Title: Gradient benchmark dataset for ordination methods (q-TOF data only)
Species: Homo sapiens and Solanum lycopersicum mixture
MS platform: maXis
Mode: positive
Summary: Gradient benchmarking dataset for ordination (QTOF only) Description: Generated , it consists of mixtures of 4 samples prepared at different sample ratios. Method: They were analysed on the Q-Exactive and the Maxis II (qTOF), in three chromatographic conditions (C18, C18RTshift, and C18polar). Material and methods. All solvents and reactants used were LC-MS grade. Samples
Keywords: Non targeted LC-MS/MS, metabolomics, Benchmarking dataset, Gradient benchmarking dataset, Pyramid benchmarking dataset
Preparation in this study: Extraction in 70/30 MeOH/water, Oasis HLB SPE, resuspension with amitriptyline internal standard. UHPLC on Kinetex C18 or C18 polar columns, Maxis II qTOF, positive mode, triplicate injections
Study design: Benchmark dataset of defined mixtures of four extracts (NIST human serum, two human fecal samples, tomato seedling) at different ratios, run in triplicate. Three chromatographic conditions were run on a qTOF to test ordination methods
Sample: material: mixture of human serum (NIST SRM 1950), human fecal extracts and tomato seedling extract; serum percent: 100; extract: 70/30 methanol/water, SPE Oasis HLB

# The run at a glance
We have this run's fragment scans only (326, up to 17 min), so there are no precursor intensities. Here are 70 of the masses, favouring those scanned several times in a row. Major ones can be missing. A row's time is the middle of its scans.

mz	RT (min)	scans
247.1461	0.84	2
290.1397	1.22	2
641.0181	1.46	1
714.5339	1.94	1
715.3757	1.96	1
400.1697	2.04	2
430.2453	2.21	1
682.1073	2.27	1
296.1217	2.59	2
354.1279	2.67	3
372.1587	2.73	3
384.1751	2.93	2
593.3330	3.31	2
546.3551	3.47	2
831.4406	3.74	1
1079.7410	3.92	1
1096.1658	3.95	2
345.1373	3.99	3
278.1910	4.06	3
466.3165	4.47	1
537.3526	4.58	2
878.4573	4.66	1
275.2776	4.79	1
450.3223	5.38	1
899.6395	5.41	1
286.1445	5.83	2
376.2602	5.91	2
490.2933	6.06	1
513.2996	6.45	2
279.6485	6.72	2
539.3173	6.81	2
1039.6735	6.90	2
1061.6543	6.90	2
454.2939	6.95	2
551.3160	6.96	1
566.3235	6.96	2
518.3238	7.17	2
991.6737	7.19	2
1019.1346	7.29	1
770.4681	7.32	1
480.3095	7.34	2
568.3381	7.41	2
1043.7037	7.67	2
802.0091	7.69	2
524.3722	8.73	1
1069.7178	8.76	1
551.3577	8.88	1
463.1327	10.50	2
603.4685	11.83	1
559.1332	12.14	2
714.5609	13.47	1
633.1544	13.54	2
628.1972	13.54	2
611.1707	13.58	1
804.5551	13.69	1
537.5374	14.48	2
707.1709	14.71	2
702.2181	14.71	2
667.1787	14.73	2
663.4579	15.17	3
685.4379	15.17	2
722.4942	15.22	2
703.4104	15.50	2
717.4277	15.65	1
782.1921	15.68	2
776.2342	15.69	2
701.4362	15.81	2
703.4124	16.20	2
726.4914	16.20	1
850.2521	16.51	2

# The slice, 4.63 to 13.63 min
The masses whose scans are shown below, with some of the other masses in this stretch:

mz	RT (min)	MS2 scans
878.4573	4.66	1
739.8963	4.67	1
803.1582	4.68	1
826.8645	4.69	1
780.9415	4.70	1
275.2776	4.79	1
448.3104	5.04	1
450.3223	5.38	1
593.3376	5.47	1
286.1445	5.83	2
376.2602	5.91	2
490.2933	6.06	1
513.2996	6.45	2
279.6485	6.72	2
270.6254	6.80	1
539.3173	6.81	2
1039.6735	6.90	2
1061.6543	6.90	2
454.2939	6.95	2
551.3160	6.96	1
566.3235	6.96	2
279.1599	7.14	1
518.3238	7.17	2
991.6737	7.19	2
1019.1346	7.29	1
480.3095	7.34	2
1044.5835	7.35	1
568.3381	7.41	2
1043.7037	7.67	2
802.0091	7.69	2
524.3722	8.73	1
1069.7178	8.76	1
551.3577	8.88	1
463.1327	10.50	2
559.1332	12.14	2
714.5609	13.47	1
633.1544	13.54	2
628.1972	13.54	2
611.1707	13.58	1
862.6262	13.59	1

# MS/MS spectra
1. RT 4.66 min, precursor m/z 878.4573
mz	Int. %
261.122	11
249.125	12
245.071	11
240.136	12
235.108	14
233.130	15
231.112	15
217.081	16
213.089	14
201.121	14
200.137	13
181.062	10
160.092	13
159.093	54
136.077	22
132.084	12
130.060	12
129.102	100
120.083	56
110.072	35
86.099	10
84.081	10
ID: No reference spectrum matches. No confident formula. Small ions: 136.077 C8H10NO+, 84.081 C5H10N+.

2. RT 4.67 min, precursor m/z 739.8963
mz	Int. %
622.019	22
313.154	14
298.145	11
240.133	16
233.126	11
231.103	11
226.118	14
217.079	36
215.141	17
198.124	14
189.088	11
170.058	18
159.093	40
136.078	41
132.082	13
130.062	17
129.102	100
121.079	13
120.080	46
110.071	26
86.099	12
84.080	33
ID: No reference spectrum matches. No confident formula. Small ions: 129.102 C6H13N2O+, 110.071 C5H8N3+, 84.080 C5H10N+.

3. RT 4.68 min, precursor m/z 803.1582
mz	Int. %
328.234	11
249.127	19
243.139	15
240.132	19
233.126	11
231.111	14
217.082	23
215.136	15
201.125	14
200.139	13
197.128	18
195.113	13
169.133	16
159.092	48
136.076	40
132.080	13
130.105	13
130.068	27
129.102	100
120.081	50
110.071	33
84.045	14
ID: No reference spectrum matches. No confident formula. Small ions: 159.092 C10H11N2+, 136.076 C8H10NO+, 132.080 C9H10N+, 120.081 C8H10N+, 110.071 C5H8N3+, 84.045 C4H6NO+.

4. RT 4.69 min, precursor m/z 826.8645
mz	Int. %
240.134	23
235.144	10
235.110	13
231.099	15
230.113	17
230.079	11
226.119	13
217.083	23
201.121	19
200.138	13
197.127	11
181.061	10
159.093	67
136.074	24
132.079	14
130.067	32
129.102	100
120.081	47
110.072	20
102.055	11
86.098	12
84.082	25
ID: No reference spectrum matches. No confident formula. Small ions: 120.081 C8H10N+, 110.072 C5H8N3+, 102.055 C4H8NO2+.

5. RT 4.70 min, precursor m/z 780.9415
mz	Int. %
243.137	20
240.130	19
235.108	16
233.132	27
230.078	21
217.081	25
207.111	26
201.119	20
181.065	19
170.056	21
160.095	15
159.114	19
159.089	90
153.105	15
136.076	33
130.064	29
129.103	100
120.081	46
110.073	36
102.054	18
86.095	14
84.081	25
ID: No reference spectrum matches. No confident formula. Small ions: 170.056 C6H8N3O3+, 129.103 C6H13N2O+, 120.081 C8H10N+, 84.081 C5H10N+.

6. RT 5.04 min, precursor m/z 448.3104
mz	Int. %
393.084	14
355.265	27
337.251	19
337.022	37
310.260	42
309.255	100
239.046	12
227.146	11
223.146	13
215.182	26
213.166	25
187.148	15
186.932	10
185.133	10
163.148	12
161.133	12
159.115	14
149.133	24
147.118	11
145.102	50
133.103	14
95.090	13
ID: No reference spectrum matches. No confident formula. Small ions: 163.148 C12H19+, 161.133 C12H17+, 149.133 C11H17+, 147.118 C11H15+, 145.102 C11H13+.

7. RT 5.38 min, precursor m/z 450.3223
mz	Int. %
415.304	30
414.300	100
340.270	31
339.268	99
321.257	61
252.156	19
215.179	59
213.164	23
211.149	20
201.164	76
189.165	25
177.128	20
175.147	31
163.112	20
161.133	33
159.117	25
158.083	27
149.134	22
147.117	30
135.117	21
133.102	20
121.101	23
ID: [M+H]+ of C26H43NO5: Glycoursodeoxycholic acid, CC(CCC(=O)NCC(=O)O)C1CCC2C3C(O)CC4CC(O)CCC4(C)C3CCC12C, or an isomer much like it. Class: Steroids and steroid derivatives.
Structure candidates for C26H43NO5 [M+H]+, most likely first:
Glycoursodeoxycholic acid, CC(CCC(=O)NCC(=O)O)C1CCC2C3C(O)CC4CC(O)CCC4(C)C3CCC12C, p=0.46
glycodeoxycholic acid, CC(CCC(=O)NCC(=O)O)C1CCC2C3CCC4CC(O)CCC4(C)C3CC(O)C12C, p=0.03
other, p=0.51
Assigned peaks:
121.101 C9H13+
133.102 C10H13+
135.117 C10H15+
147.117 C11H15+
149.134 C11H17+
159.117 C12H15+
161.133 C12H17+
163.112 C11H15O+
177.128 C12H17O+
189.165 C14H21+
201.164 C15H21+
211.149 C16H19+
213.164 C16H21+
215.179 C16H23+
321.257 C24H33+
339.268 C24H35O+
414.300 C26H40NO3+ loss of 2 H2O

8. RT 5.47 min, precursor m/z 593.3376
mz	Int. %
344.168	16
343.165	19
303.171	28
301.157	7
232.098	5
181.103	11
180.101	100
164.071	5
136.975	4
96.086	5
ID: [M+H]+ of C33H44N4O6; best candidate, uncertain: Urobilinogen, CCC1=C(C)C(Cc2[nH]c(Cc3[nH]c(CC4NC(=O)C(C)=C4CC)c(C)c3CCC(=O)O)c(CCC(=O)O)c2C)NC1=O. Class: Tetrapyrroles and derivatives.
Structure candidates for C33H44N4O6 [M+H]+, most likely first:
Urobilinogen, CCC1=C(C)C(Cc2[nH]c(Cc3[nH]c(CC4NC(=O)C(C)=C4CC)c(C)c3CCC(=O)O)c(CCC(=O)O)c2C)NC1=O, p=0.67
CCC1=C(C)C(Cc2[nH]c(Cc3[nH]c(CC4NC(=O)C(CC)=C4C)c(C)c3CCC(=O)O)c(CCC(=O)O)c2C)NC1=O, p=0.06
other, p=0.27
Assigned peaks:
164.071 C9H10NO2+
180.101 C8H12N4O+•
232.098 C13H14NO3+
303.171 C17H23N2O3+
343.165 C19H23N2O4+

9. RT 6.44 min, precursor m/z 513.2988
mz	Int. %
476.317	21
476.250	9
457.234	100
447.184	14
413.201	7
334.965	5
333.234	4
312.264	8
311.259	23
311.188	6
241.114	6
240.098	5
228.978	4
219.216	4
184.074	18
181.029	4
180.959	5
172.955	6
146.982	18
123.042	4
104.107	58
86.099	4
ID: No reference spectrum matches. No confident formula. Losses from the precursor: C4H8 to 457.234. Small ions: 104.107 C5H14NO+.

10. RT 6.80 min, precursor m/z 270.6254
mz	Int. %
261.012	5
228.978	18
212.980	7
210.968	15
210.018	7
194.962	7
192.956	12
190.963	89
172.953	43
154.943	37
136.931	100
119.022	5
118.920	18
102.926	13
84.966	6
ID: Likely inorganic or metal-containing ion.

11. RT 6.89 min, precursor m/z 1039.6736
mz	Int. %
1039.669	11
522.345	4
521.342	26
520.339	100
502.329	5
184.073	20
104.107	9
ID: Best ion formula, uncertain: C52H101N2O14P2+. Some main peaks are unassigned, so the spectrum may be mixed.

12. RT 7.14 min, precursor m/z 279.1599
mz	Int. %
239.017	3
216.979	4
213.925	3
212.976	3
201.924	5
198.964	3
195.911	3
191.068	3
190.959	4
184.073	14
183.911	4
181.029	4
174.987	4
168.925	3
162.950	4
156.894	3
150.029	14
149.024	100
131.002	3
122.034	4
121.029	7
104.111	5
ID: Likely formula C16H22O4 ([M+H]+, ion C16H23O4+). Class: Benzene and substituted derivatives.
Structure candidates for C16H22O4 [M+H]+, most likely first:
Dibutyl phthalate, CCCCOC(=O)c1ccccc1C(=O)OCCCC, p=0.34
Diisobutyl phthalate, CC(C)COC(=O)c1ccccc1C(=O)OCC(C)C, p=0.09
Octyl hydrogen phthalate, CCCCCCCCOC(=O)c1ccccc1C(=O)O, p=0.03
other, p=0.54
Assigned peaks:
121.029 C7H5O2+
149.024 C8H5O3+

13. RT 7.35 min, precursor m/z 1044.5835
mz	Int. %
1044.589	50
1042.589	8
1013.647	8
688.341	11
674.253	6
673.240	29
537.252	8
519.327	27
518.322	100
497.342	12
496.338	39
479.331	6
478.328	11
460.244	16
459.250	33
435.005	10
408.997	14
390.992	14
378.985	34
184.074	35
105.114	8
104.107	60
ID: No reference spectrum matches. No confident formula. Small ions: 105.114 C3H13N4+, 104.107 C5H14NO+.

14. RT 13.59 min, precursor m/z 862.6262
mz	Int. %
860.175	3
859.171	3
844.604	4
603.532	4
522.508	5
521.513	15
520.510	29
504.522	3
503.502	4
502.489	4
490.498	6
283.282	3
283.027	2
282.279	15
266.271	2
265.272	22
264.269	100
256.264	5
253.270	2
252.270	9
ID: Best ion formula, uncertain: C46H88NO13+. The call may need more than this one scan.
Assigned peaks:
252.270 C17H34N+
256.264 C16H34NO+
264.269 C18H34N+
282.279 C18H36NO+
490.498 C33H64NO+
520.510 C34H66NO2+

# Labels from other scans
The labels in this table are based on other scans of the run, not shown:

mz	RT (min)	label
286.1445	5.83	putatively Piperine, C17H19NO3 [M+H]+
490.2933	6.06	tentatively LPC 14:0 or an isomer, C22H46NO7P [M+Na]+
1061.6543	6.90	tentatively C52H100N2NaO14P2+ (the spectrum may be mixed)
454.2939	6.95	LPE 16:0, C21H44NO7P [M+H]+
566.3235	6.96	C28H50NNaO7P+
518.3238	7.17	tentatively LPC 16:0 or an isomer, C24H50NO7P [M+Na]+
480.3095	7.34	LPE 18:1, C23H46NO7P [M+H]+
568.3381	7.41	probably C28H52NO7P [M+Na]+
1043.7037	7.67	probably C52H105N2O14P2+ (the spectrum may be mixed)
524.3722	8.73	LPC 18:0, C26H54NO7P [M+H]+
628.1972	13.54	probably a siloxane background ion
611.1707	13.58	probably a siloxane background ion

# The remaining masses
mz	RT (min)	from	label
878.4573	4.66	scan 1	unknown
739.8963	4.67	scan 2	unknown
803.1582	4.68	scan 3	unknown
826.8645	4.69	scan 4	unknown
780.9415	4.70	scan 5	unknown
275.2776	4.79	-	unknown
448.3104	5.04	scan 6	unknown
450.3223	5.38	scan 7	Glycoursodeoxycholic acid or an isomer, C26H43NO5 [M+H]+
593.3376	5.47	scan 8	tentatively Urobilinogen, C33H44N4O6 [M+H]+
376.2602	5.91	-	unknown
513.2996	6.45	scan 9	unknown
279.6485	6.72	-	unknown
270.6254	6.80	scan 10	probably an inorganic or metal-containing ion
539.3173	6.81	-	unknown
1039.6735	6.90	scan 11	tentatively C52H101N2O14P2+ (the spectrum may be mixed)
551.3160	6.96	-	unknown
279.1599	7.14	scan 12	probably C16H22O4 [M+H]+
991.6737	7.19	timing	probably [2M+H]+ of the molecule that gives 518.3238 (tentatively LPC 16:0 or an isomer)
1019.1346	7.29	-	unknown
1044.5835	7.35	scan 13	unknown
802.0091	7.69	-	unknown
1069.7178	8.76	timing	probably [2M+Na]+ of the molecule that gives 524.3722 (LPC 18:0)
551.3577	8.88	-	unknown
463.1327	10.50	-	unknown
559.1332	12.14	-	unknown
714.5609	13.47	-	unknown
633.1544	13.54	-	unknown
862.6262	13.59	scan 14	tentatively C46H88NO13+

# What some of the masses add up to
- At 7.17 min, 2 masses probably come from one molecule, tentatively LPC 16:0 or an isomer (C24H50NO7P): 518.3238 [M+Na]+ and 991.6737 [2M+H]+.
- At 8.73 min, 2 masses probably come from one molecule, LPC 18:0 (C26H54NO7P): 524.3722 [M+H]+ and 1069.7178 [2M+Na]+.